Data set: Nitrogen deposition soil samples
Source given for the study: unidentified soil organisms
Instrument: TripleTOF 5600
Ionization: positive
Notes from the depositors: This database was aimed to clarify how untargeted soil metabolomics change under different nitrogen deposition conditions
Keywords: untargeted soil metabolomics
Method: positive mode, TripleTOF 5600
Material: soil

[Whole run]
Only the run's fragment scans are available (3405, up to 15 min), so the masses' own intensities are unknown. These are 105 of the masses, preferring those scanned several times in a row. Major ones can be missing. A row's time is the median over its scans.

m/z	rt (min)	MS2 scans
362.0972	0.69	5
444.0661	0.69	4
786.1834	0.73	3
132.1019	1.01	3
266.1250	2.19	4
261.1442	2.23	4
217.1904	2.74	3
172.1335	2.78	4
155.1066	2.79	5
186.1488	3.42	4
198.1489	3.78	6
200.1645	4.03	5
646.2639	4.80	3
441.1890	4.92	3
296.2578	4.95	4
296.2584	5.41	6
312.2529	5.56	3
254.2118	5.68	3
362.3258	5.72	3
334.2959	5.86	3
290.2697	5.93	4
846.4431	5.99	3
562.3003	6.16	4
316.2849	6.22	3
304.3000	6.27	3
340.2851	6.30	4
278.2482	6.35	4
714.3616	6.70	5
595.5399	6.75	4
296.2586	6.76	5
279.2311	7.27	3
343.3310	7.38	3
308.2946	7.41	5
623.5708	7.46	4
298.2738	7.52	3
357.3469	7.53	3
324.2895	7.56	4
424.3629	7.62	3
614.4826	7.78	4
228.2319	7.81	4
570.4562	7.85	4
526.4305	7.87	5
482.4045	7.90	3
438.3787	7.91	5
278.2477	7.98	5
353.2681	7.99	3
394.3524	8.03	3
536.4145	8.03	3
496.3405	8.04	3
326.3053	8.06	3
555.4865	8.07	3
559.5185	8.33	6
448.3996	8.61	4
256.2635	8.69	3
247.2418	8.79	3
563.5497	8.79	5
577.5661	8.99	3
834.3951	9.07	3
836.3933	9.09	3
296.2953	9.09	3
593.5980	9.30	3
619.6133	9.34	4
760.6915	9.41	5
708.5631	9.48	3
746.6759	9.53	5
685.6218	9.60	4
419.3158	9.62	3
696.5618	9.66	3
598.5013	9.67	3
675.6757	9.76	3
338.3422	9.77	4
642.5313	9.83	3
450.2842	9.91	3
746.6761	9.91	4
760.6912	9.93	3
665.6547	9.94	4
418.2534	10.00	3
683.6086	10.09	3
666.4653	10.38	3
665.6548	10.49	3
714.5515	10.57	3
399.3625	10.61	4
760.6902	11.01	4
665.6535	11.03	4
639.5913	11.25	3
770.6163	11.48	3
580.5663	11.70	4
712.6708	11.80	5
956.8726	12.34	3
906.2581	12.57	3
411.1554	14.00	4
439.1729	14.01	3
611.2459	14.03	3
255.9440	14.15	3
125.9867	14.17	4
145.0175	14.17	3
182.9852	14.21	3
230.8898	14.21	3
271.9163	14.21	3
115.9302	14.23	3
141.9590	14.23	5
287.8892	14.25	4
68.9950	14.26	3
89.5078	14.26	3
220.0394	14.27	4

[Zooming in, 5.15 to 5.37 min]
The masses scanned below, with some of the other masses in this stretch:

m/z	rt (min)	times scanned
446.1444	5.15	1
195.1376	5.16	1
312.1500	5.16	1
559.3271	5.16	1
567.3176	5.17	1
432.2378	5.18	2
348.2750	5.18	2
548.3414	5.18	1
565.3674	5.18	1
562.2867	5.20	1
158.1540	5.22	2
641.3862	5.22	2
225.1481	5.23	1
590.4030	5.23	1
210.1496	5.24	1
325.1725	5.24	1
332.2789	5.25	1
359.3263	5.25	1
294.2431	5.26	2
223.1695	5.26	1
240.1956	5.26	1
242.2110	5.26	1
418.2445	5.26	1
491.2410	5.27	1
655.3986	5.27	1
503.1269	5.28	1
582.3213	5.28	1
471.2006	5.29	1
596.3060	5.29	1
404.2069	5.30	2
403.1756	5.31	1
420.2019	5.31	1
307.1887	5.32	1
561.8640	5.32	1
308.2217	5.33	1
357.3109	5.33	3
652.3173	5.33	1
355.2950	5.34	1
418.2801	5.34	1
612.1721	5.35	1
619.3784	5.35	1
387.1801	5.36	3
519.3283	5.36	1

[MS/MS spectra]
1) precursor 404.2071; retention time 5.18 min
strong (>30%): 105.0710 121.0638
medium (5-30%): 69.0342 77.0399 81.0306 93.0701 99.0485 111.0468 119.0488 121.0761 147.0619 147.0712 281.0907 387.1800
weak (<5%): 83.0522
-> C22H30NO6+; most likely C22H26O6 as [M+NH4]+. No structure assigned.
Possible structures for C22H26O6 [M+NH4]+ (probability):
- Cc1ccc(C2OC3COC(c4ccc(C)cc4)OC3C(C(O)CO)O2)cc1 (0.47)
- Cc1ccc(C2OCC(C(O)C(O)C3COC(c4ccc(C)cc4)O3)O2)cc1 (0.09)
- Cc1ccccc1C1OC2COC(c3ccccc3C)OC2C(C(O)CO)O1 (0.04)
- Cc1ccc(C2OCC(C3OC(c4ccc(C)cc4)OC3C(O)CO)O2)cc1 (0.03)
- none of these (0.37)
Peak assignments:
- 69.0342 C4H5O+
- 77.0399 C6H5+
- 93.0701 C7H9+
- 105.0710 C8H9+
- 119.0488 C8H7O+
- 121.0638 C8H9O+
- 387.1800 C22H27O6+

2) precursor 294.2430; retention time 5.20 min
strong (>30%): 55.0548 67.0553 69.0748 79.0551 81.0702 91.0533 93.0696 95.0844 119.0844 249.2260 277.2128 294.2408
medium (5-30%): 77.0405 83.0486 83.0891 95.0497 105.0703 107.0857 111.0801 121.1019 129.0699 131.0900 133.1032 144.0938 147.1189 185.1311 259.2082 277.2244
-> The ion is C18H32NO2+.
Peak assignments:
- 55.0548 C4H7+
- 67.0553 C5H7+
- 79.0551 C6H7+
- 81.0702 C6H9+
- 83.0486 C5H7O+
- 91.0533 C7H7+
- 93.0696 C7H9+
- 95.0497 C6H7O+
- 95.0844 C7H11+
- 105.0703 C8H9+
- 107.0857 C8H11+
- 111.0801 C7H11O+
- 119.0844 C9H11+
- 121.1019 C9H13+
- 129.0699 C10H9+
- 294.2408 precursor

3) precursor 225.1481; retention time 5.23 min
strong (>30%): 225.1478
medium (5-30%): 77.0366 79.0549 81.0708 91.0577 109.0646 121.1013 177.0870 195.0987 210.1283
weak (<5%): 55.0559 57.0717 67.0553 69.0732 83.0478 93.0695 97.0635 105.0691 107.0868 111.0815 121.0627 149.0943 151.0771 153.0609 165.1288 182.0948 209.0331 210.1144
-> Best ion formula, uncertain: C13H21O3+. A better scan would help confirm this.

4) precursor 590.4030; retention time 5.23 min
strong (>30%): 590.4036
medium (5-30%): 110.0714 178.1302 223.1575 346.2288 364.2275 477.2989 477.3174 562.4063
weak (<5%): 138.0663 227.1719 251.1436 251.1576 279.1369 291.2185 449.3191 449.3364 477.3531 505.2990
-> C30H52N7O5+; most likely C30H51N7O5 as [M+H]+. No structure assigned. A better scan would help confirm this.
Peak assignments:
- 110.0714 C5H8N3+
- 138.0663 C6H8N3O+
- 178.1302 C5H16N5O2+
- 251.1436 C18H19O+
- 364.2275 C13H30N7O5+
- 477.2989 C27H37N6O2+
- 477.3174 C24H41N6O4+
- 562.4063 C29H52N7O4+
- 590.4036 precursor

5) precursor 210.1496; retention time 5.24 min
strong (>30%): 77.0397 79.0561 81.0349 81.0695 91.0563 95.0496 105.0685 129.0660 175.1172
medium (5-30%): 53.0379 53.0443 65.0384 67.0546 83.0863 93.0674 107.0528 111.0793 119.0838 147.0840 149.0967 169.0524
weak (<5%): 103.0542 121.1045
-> The ion is C12H20NO2+.
Peak assignments:
- 53.0379 C4H5+
- 65.0384 C5H5+
- 67.0546 C5H7+
- 77.0397 C6H5+
- 81.0349 C5H5O+
- 81.0695 C6H9+
- 83.0863 C6H11+
- 95.0496 C6H7O+
- 103.0542 C8H7+
- 105.0685 C8H9+
- 111.0793 C7H11O+
- 149.0967 C10H13O+

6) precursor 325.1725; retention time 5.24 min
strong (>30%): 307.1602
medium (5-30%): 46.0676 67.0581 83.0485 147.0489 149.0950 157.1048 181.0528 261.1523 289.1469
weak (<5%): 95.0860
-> Formula only (level 4): ion C20H22FN2O+; adduct uncertain.
Peak assignments:
- 83.0485 C5H7O+
- 95.0860 C7H11+
- 149.0950 C10H13O+
- 307.1602 C20H20FN2+

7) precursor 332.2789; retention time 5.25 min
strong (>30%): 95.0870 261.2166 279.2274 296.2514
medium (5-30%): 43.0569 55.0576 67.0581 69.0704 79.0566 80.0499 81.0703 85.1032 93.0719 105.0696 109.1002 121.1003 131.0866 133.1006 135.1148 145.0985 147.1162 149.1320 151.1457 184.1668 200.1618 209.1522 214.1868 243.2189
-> Best ion formula, uncertain: C18H38NO4+. A better scan would help confirm this.

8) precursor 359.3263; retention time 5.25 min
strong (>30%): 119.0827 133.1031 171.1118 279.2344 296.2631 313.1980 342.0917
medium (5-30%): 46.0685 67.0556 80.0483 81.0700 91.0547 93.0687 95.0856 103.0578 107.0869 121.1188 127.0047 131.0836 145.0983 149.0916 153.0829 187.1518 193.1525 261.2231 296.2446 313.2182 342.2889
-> Best ion formula, uncertain: C20H43N2O3+. The call may need more than this one scan.

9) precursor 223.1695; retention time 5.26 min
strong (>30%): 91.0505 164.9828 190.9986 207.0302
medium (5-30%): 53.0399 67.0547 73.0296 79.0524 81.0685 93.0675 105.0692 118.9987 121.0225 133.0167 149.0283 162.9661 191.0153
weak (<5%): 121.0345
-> Best ion formula, uncertain: C14H23O2+. A better scan would help confirm this. Some main peaks are unassigned, so the spectrum may be mixed.

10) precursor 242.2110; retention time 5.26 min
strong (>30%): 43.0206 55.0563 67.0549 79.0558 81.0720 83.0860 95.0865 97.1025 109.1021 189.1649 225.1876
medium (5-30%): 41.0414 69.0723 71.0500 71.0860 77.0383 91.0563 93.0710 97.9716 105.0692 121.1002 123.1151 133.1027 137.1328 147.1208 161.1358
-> The ion is C14H28NO2+.
Peak assignments:
- 67.0549 C5H7+
- 71.0500 C4H7O+
- 71.0860 C5H11+
- 77.0383 C6H5+
- 83.0860 C6H11+
- 93.0710 C7H9+
- 95.0865 C7H11+
- 97.1025 C7H13+
- 105.0692 C8H9+
- 109.1021 C8H13+
- 121.1002 C9H13+
- 137.1328 C10H17+
- 189.1649 C14H21+

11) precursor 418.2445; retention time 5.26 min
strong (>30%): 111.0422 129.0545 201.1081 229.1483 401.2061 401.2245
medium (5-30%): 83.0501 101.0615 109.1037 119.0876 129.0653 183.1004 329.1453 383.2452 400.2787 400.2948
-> The ion is C20H36NO8+. A better scan would help confirm this. Some main peaks are unassigned, so the spectrum may be mixed.

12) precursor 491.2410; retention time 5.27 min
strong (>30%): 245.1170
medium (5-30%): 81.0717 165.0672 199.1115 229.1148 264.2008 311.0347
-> C30H35O6+; most likely C30H34O6 as [M+H]+. No structure assigned. A better scan would help confirm this.
Peak assignments:
- 199.1115 C14H15O+
- 245.1170 C15H17O3+

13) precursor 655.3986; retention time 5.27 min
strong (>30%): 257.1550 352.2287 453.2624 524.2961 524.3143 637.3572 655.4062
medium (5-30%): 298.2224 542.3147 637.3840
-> Losses from the precursor: H2O to 637.3840. Formula candidates: C37H55N2O8+, score 0.09. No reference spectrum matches.

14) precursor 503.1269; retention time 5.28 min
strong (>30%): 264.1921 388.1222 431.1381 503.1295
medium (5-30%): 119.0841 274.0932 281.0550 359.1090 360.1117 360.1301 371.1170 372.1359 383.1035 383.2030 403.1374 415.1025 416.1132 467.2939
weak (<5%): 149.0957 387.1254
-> Formula candidates: C18H28KN2O12+, score 0.13. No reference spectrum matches.

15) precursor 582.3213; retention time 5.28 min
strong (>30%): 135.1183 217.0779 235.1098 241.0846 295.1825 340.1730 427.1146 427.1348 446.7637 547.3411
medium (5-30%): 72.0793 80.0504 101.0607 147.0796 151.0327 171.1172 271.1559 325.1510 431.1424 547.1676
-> By mass alone: 171.1172 C13H15+, 101.0607 C5H9O2+, 80.0504 C5H6N+, 72.0793 C4H10N+. No confident formula. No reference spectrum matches.

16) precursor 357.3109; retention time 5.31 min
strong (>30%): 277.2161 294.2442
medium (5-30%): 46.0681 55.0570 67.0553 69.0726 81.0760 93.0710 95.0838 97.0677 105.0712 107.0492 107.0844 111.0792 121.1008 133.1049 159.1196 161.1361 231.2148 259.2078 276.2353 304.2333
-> By mass alone: 93.0710 C7H9+, 67.0553 C5H7+. Formula candidates: C20H41N2O3+, score 0.22. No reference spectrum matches.

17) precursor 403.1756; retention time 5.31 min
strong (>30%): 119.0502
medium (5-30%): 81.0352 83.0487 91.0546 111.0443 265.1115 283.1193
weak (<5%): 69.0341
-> C22H27O7+; most likely C22H26O7 as [M+H]+. No structure assigned. Likely class: Benzene and substituted derivatives.
Peak assignments:
- 69.0341 C4H5O+
- 83.0487 C5H7O+
- 91.0546 C7H7+
- 111.0443 C6H7O2+
- 119.0502 C8H7O+
- 283.1193 C14H19O6+

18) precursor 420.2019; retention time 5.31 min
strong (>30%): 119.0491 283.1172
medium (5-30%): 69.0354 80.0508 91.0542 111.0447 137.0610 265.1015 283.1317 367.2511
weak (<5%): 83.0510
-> Comes out with scan 17, and together they fit one molecule, C22H26O7, as [M+H]+ there and [M+NH4]+ here. That would make the ion C22H30NO7+.
Peak assignments:
- 91.0542 C7H7+
- 111.0447 C6H7O2+
- 119.0491 C8H7O+
- 137.0610 C8H9O2+
- 283.1172 C14H19O6+
- 283.1317 C18H19O3+

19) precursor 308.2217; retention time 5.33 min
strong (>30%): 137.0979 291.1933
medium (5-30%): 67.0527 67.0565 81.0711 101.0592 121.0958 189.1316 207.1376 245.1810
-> Best ion formula, uncertain: C18H30NO3+.
Peak assignments:
- 67.0527 C5H7+
- 81.0711 C6H9+
- 101.0592 C5H9O2+
- 207.1376 C13H19O2+
- 291.1933 C18H27O3+

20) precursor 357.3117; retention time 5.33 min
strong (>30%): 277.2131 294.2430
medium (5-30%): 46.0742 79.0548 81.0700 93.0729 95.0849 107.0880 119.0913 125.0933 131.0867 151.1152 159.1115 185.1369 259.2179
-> By mass alone: 81.0700 C6H9+, 79.0548 C6H7+. No confident formula. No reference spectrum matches.

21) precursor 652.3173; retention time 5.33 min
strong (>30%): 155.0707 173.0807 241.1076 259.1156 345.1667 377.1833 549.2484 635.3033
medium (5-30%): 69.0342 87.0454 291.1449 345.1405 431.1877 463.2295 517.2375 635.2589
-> Best ion formula, uncertain: C29H50NO15+.
Peak assignments:
- 69.0342 C4H5O+
- 87.0454 C4H7O2+
- 155.0707 C8H11O3+
- 173.0807 C8H13O4+
- 241.1076 C12H17O5+
- 259.1156 C12H19O6+
- 291.1449 C13H23O7+
- 345.1405 C12H25O11+
- 377.1833 C17H29O9+
- 431.1877 C20H31O10+

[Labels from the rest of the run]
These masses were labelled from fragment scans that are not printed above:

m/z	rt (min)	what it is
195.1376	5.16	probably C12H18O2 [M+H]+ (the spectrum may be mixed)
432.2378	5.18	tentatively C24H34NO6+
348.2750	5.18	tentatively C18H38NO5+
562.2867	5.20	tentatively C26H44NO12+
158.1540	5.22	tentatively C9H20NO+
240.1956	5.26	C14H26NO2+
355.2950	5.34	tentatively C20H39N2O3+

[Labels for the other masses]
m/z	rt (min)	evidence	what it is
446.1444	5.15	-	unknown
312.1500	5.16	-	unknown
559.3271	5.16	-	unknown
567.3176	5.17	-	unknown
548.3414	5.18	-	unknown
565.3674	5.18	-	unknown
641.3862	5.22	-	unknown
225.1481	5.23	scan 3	tentatively C13H21O3+
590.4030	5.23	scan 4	probably C30H51N7O5 [M+H]+
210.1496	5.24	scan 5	C12H20NO2+
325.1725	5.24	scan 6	C20H22FN2O+
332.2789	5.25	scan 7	tentatively C18H38NO4+
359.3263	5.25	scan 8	tentatively C20H43N2O3+
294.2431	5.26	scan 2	C18H32NO2+
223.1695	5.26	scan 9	tentatively C14H23O2+ (the spectrum may be mixed)
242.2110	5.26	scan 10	C14H28NO2+
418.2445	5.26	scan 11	probably C20H36NO8+ (the spectrum may be mixed)
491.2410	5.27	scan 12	probably C30H34O6 [M+H]+
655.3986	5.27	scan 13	unknown
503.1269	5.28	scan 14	unknown
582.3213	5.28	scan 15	unknown
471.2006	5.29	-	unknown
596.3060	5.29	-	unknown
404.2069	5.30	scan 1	probably C22H26O6 [M+NH4]+
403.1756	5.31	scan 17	probably C22H26O7 [M+H]+
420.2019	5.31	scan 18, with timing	probably [M+NH4]+ of the molecule that gives 403.1756 (C22H26O7)
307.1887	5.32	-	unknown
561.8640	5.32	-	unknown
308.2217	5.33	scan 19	tentatively C18H30NO3+
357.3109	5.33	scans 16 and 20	unknown
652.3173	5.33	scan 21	tentatively C29H50NO15+
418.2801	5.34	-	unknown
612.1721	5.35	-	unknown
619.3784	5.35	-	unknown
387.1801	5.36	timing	probably [M+H]+ of the molecule that gives 404.2069 (C22H26O6)
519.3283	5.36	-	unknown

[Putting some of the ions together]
- At 5.30 min, 2 masses probably come from one molecule, C22H26O6: 404.2069 [M+NH4]+ and 387.1801 [M+H]+.
- At 5.31 min, 2 masses probably come from one molecule, C22H26O7: 403.1756 [M+H]+ and 420.2019 [M+NH4]+.